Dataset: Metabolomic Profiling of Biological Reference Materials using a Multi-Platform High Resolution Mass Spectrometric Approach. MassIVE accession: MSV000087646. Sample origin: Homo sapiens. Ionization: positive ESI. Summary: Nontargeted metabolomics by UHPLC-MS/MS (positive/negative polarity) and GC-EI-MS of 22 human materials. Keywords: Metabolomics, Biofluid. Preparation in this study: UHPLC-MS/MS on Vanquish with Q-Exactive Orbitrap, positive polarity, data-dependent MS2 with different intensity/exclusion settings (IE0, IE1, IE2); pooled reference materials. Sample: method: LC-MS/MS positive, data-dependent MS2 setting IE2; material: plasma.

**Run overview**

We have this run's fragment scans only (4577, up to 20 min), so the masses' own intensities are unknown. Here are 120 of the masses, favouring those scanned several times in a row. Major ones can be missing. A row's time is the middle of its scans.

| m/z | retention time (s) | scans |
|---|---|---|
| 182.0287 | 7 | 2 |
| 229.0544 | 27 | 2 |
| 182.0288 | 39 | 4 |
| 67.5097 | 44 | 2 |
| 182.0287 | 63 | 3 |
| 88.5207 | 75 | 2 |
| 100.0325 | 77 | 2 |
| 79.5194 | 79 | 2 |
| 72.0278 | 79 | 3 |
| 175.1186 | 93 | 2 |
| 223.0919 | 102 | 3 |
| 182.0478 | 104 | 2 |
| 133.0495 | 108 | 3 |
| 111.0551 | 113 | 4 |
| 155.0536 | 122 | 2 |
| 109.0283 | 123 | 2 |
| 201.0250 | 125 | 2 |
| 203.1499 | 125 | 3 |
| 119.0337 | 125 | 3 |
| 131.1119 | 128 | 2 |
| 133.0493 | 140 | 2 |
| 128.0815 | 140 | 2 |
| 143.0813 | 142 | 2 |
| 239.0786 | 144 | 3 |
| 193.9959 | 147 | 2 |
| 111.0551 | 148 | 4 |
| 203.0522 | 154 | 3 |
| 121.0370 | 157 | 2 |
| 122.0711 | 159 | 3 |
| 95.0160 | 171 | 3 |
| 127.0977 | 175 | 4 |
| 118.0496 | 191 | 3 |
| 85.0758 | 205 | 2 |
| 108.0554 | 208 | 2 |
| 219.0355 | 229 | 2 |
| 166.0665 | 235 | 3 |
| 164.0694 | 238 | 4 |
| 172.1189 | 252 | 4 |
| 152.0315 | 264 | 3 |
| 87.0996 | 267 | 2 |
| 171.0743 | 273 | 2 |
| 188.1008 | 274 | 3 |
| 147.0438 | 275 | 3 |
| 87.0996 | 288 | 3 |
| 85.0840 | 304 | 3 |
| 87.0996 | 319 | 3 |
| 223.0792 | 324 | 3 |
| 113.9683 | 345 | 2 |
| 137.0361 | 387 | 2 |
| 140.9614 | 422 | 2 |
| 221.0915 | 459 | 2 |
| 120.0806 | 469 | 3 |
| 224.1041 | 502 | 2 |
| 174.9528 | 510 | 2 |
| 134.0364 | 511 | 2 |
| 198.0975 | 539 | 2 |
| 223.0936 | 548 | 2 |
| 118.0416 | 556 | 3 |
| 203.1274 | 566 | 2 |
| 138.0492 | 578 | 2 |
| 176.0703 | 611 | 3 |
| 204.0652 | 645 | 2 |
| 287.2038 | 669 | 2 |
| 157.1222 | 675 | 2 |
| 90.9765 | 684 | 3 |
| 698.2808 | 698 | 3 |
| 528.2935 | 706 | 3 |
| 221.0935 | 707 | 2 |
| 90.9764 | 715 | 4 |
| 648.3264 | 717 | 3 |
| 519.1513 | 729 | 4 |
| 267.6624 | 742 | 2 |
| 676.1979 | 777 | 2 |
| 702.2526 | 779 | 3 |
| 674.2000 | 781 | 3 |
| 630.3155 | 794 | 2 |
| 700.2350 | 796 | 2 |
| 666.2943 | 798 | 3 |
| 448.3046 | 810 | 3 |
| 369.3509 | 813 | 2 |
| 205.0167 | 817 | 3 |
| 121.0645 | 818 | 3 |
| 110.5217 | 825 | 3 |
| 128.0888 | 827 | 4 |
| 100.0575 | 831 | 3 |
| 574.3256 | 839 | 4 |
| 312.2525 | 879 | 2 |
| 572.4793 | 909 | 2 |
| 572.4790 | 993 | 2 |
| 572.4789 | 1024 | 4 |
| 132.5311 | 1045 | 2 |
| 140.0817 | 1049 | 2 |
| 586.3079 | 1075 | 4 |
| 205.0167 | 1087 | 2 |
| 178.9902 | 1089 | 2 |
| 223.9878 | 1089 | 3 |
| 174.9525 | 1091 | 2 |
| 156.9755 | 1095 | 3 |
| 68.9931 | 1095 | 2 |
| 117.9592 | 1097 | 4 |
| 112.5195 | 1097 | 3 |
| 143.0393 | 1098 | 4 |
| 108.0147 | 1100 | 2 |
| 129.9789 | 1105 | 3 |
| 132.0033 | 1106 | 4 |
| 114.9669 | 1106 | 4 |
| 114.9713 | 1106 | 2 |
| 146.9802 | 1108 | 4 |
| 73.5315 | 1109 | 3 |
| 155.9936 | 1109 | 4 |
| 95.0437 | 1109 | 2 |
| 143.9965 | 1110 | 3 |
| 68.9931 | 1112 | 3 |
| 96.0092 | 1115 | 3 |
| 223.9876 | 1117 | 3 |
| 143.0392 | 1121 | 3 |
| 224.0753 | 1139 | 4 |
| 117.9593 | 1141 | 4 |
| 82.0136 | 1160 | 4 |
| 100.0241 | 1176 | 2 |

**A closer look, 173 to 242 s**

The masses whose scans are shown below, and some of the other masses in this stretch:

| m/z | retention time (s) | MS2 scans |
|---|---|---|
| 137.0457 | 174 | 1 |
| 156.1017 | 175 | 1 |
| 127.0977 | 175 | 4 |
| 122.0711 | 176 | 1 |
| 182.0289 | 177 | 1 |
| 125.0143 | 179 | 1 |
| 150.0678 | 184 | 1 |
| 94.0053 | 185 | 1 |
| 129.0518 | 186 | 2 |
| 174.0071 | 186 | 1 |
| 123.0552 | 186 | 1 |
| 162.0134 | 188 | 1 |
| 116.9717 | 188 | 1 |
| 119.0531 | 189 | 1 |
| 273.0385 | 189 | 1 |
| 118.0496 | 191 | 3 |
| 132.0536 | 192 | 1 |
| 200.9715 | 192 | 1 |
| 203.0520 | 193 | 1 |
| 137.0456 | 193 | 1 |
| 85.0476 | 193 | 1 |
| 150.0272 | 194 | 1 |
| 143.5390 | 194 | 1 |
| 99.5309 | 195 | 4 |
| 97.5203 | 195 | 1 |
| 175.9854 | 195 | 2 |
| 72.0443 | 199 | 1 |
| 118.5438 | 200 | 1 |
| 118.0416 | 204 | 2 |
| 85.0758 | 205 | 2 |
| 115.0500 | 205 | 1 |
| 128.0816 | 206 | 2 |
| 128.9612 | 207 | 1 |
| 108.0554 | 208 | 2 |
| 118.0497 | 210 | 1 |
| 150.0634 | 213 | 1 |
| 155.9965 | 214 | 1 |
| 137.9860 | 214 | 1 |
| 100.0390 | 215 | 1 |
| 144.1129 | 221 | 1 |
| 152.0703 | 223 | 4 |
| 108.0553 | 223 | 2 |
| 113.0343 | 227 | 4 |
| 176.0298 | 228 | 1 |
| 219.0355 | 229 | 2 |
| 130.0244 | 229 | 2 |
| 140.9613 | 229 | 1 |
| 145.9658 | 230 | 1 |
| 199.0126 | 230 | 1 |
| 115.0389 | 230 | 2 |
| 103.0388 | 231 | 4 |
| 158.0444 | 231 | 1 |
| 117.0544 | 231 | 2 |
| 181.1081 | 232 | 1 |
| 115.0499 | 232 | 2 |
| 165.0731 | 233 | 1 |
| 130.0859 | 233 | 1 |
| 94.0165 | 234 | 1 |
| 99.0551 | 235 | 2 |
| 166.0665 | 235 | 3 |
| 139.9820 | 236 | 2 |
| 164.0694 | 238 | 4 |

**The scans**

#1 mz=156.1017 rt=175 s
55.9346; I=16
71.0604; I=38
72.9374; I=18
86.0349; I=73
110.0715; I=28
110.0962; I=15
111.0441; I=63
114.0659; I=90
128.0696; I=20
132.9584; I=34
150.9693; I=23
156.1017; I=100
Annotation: C8H14NO2+; most likely C8H13NO2 as [M+H]+. No structure assigned.

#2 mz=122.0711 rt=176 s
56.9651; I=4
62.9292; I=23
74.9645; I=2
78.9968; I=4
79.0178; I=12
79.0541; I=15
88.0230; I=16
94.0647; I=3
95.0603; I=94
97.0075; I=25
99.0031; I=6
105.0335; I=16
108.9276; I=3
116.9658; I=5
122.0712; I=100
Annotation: Best ion formula, uncertain: C6H8N3+. May be an in-source fragment.

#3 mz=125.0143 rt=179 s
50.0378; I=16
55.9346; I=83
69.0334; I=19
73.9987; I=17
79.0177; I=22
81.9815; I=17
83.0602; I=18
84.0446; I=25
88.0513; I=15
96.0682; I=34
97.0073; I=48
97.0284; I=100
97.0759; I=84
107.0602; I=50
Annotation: Unassigned.

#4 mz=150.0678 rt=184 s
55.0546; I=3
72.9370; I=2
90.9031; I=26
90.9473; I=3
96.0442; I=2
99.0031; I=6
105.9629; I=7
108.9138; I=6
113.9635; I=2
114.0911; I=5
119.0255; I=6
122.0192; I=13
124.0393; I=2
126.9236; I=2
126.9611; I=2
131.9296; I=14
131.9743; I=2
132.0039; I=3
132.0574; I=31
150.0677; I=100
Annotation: Precursor loses H2O to 132.0574, CH5N to 119.0255, HCl to 114.0911. Low-mass fragments fit 114.0911 C6H12NO+, 96.0442 C5H6NO+, 55.0546 C4H7+.

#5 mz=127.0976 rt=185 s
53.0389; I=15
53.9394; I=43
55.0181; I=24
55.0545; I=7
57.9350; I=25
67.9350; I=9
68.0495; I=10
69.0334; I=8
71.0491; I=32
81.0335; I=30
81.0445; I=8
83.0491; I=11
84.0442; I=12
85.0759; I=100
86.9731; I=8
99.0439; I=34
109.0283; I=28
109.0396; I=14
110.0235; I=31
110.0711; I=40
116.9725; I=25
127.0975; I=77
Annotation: C5H11N4+; most likely C5H10N4 as [M+H]+. No structure assigned.

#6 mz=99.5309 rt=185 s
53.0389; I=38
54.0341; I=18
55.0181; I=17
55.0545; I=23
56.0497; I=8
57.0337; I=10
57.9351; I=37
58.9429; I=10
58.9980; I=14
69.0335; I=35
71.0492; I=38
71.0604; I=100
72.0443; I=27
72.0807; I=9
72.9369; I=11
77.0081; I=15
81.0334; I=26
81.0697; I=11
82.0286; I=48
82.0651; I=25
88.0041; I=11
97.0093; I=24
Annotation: Not annotated.

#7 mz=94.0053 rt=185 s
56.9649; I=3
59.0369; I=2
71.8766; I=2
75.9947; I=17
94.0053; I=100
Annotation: C2H5ClNO+; most likely C2H4ClNO as [M+H]+. No structure assigned. Likely class: Carboxylic acids and derivatives.
Ranked candidates for C2H4ClNO [M+H]+: Chloroacetamide, NC(=O)CCl, p=0.49 | 2-hydroxyethanimidoyl chloride, N=C(Cl)CO, p=0.10 | chloro ethanimidate, CC(=N)OCl, p=0.05 | not listed, p=0.36
Peak formulas, by exact mass: m/z 75.9947 C2H3ClN+ (H2O lost) | m/z 94.0053 C2H5ClNO+ precursor

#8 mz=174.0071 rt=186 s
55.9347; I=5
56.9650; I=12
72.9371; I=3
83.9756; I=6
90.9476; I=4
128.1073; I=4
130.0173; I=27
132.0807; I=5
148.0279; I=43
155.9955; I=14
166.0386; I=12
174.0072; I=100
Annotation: Probably not a sample metabolite as such: calcium adduct ion, CaC4H8NO4+.

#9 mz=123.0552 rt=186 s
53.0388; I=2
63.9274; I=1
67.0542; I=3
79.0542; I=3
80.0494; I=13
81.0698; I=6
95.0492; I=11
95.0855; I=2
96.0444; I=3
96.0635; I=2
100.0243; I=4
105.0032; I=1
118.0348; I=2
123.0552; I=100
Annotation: C6H7N2O+; most likely C6H6N2O as [M+H]+. No structure assigned.

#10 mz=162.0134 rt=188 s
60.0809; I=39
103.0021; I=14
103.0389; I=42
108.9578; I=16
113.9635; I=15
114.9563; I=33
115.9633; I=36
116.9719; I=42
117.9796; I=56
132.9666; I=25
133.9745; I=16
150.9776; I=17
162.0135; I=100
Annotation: Low-mass fragments fit 103.0021 C3H3O4+.

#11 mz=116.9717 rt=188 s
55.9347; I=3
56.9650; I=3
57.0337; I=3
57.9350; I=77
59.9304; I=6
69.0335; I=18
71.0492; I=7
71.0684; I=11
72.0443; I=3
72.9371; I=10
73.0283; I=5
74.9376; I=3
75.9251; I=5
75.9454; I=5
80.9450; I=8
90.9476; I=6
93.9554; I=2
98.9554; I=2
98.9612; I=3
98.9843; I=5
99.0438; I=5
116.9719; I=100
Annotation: Reads as inorganic or metal-containing ion.

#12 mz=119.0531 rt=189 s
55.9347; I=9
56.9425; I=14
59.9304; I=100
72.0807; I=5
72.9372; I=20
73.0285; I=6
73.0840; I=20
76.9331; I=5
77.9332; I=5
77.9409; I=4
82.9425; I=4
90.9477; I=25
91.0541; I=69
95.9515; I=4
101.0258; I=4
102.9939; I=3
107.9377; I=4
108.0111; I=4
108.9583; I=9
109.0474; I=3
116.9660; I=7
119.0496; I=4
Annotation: Best ion formula, uncertain: C4H8NO3+. What was isolated is the M+1 isotope of that ion.

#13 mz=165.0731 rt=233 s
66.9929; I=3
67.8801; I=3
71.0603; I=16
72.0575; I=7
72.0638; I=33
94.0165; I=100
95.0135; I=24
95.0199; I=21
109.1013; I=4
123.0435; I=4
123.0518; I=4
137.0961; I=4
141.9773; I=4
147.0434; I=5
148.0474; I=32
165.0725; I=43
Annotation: C4H11ClN5+; most likely C4H10ClN5 as [M+H]+. No structure assigned. Likely class: Organonitrogen compounds. What was isolated is the M+1 isotope of that ion.

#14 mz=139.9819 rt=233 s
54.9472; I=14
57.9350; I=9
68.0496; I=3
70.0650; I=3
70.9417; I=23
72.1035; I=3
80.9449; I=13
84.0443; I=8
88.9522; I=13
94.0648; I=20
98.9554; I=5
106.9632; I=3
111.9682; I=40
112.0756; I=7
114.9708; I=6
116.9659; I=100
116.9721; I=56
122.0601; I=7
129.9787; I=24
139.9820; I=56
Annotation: Reads as inorganic or metal-containing ion.

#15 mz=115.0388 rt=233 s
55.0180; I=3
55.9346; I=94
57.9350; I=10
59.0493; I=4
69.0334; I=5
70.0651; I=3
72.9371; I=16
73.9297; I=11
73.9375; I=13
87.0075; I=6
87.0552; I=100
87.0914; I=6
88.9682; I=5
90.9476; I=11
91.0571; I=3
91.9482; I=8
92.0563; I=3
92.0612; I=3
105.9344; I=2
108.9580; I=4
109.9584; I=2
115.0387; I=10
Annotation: Ion formula C5H7O3+; adduct and structure open. This scan alone may not settle the call. Much of the strong signal is not assigned to this ion.

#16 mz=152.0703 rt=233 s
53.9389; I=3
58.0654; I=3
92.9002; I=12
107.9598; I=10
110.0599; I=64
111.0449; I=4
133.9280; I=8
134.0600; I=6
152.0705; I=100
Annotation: Ion formula C8H10NO2+; adduct and structure open. This scan alone may not settle the call.
Ranked candidates for C8H11NO3 [M+H-H2O]+: 1-(2-hydroxy-2-methylpropyl)pyrrole-2,5-dione, CC(C)(O)CN1C(=O)C=CC1=O, p=0.31 | 1-(3-hydroxybutan-2-yl)pyrrole-2,5-dione, CC(O)C(C)N1C(=O)C=CC1=O, p=0.03 | not listed, p=0.66
Peak formulas, by exact mass: m/z 110.0599 C6H8NO+ (C2H2O lost) | m/z 111.0449 C6H7O2+ (C2H3N lost) | m/z 134.0600 C8H8NO+ (H2O lost) | m/z 152.0705 C8H10NO2+ precursor

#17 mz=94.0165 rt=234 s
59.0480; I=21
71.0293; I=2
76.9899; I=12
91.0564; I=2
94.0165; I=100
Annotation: [M+H]+ of CH4ClN3; a weak lead is 2-chloroguanidine, NC(N)=NCl or something close to it. Likely class: Organonitrogen compounds.
Ranked candidates for CH4ClN3 [M+H]+: 2-chloroguanidine, NC(N)=NCl, p=0.33 | N'-aminocarbamimidoyl chloride, NN=C(N)Cl, p=0.21 | not listed, p=0.46

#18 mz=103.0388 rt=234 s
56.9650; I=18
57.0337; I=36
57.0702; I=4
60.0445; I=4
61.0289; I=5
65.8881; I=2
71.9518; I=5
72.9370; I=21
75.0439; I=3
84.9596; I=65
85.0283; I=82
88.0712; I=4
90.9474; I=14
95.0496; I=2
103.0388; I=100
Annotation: C4H7O3+; most likely C4H6O3 as [M+H]+. No structure assigned.

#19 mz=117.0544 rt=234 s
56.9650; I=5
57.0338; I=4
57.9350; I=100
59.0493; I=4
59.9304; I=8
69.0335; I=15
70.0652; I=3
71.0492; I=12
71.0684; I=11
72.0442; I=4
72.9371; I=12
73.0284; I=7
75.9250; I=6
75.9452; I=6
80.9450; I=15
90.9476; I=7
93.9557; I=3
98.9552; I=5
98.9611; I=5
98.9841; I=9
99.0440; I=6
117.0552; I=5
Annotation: C5H9O3+; most likely C5H8O3 as [M+H]+. No structure assigned.

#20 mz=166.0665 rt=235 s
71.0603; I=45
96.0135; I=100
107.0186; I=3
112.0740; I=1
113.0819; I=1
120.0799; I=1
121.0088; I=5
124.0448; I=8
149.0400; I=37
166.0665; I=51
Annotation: Best ion formula, uncertain: C4H11ClN5+. What was isolated is the M+2 isotope of that ion.

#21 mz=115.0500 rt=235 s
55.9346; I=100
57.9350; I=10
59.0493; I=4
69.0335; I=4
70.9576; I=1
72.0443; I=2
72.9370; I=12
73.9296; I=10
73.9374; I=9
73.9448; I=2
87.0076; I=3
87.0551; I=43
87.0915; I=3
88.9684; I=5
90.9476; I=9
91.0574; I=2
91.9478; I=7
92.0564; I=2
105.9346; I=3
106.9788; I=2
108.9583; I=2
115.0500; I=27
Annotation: C4H7N2O2+; most likely C4H6N2O2 as [M+H]+. No structure assigned. Much of the strong signal is not assigned to this ion.

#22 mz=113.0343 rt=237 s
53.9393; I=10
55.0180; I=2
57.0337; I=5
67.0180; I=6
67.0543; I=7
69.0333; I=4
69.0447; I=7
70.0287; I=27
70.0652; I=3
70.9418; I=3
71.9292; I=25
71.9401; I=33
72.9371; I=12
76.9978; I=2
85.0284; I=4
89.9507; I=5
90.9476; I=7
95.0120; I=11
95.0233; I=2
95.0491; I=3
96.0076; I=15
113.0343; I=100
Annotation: C4H5N2O2+; most likely C4H4N2O2 as [M+H]+. No structure assigned.

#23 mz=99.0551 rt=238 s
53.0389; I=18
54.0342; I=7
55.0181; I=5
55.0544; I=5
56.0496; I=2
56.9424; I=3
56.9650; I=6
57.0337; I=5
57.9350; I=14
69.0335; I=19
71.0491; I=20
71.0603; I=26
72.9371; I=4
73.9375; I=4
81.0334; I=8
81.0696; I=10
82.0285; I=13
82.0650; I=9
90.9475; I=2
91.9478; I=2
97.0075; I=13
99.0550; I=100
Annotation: Ion formula C4H7N2O+; adduct and structure open.

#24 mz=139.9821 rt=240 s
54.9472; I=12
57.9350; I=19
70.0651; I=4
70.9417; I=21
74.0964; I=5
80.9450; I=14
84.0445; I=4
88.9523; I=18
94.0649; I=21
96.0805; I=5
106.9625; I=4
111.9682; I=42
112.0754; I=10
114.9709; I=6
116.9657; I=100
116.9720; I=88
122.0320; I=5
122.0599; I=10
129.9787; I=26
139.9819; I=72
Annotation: Reads as inorganic or metal-containing ion.

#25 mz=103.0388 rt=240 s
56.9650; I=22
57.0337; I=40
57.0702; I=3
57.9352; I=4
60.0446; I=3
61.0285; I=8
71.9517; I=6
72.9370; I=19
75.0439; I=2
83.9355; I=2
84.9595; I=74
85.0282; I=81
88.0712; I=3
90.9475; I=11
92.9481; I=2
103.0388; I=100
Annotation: C4H7O3+; most likely C4H6O3 as [M+H]+. No structure assigned.

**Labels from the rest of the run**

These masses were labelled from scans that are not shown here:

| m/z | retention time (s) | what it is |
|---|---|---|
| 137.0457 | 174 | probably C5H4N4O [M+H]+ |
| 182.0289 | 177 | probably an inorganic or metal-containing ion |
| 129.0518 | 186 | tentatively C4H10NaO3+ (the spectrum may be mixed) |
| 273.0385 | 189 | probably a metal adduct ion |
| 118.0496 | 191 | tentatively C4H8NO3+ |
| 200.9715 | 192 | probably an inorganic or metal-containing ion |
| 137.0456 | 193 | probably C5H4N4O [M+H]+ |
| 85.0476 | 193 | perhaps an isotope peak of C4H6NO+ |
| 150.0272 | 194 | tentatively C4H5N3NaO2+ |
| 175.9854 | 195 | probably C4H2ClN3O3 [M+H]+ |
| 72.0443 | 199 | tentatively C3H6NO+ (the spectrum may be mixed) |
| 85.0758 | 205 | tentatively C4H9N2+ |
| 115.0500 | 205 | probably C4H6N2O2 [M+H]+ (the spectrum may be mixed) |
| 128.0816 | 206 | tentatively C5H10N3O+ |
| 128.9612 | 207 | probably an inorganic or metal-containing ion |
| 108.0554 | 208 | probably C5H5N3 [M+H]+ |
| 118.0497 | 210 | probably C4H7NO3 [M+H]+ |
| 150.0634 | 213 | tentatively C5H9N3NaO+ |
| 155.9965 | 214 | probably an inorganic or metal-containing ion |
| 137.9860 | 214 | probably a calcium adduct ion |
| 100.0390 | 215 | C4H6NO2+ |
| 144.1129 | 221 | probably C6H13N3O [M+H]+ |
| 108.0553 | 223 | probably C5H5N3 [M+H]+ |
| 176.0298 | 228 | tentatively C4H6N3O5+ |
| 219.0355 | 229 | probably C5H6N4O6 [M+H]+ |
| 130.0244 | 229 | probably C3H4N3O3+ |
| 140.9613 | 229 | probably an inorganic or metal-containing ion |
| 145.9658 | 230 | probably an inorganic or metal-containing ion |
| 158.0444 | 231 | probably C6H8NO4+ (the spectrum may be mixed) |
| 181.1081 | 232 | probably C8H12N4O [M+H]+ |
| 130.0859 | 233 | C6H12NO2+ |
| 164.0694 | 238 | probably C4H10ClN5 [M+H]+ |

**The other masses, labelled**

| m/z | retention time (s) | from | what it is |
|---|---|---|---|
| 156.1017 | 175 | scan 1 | probably C8H13NO2 [M+H]+ |
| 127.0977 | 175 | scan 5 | probably C5H10N4 [M+H]+ |
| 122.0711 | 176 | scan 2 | tentatively C6H8N3+ |
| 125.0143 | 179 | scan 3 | no label |
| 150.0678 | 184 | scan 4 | no label |
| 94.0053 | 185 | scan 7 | probably C2H4ClNO [M+H]+ |
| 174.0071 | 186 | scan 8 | probably a calcium adduct ion |
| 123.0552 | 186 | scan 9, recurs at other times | probably C6H6N2O [M+H]+ (perhaps background, or a peak's tail) |
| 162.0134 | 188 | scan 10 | no label |
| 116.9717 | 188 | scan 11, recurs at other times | probably an inorganic or metal-containing ion (perhaps background, or a peak's tail) |
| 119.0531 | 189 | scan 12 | perhaps an isotope peak of C4H8NO3+ |
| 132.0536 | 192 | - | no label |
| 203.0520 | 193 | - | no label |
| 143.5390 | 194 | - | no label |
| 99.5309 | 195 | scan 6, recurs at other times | no label (perhaps background, or a peak's tail) |
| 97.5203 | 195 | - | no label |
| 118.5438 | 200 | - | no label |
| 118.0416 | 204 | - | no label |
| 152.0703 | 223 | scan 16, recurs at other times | probably C8H10NO2+ (perhaps background, or a peak's tail) |
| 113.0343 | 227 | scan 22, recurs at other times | probably C4H4N2O2 [M+H]+ (perhaps background, or a peak's tail) |
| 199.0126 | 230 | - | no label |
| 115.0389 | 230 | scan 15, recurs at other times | probably C5H7O3+ (the spectrum may be mixed) (perhaps background, or a peak's tail) |
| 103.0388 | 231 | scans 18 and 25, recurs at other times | probably C4H6O3 [M+H]+ (perhaps background, or a peak's tail) |
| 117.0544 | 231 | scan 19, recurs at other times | probably C5H8O3 [M+H]+ (perhaps background, or a peak's tail) |
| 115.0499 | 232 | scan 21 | probably C4H6N2O2 [M+H]+ (the spectrum may be mixed) |
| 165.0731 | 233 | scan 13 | perhaps an isotope peak of C4H11ClN5+ |
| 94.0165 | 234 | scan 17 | tentatively 2-chloroguanidine or an isomer, CH4ClN3 [M+H]+ |
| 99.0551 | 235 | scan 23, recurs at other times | probably C4H7N2O+ (perhaps background, or a peak's tail) |
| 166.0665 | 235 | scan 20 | perhaps an isotope peak of C4H11ClN5+ |
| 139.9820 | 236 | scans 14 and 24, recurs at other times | probably an inorganic or metal-containing ion (perhaps background, or a peak's tail) |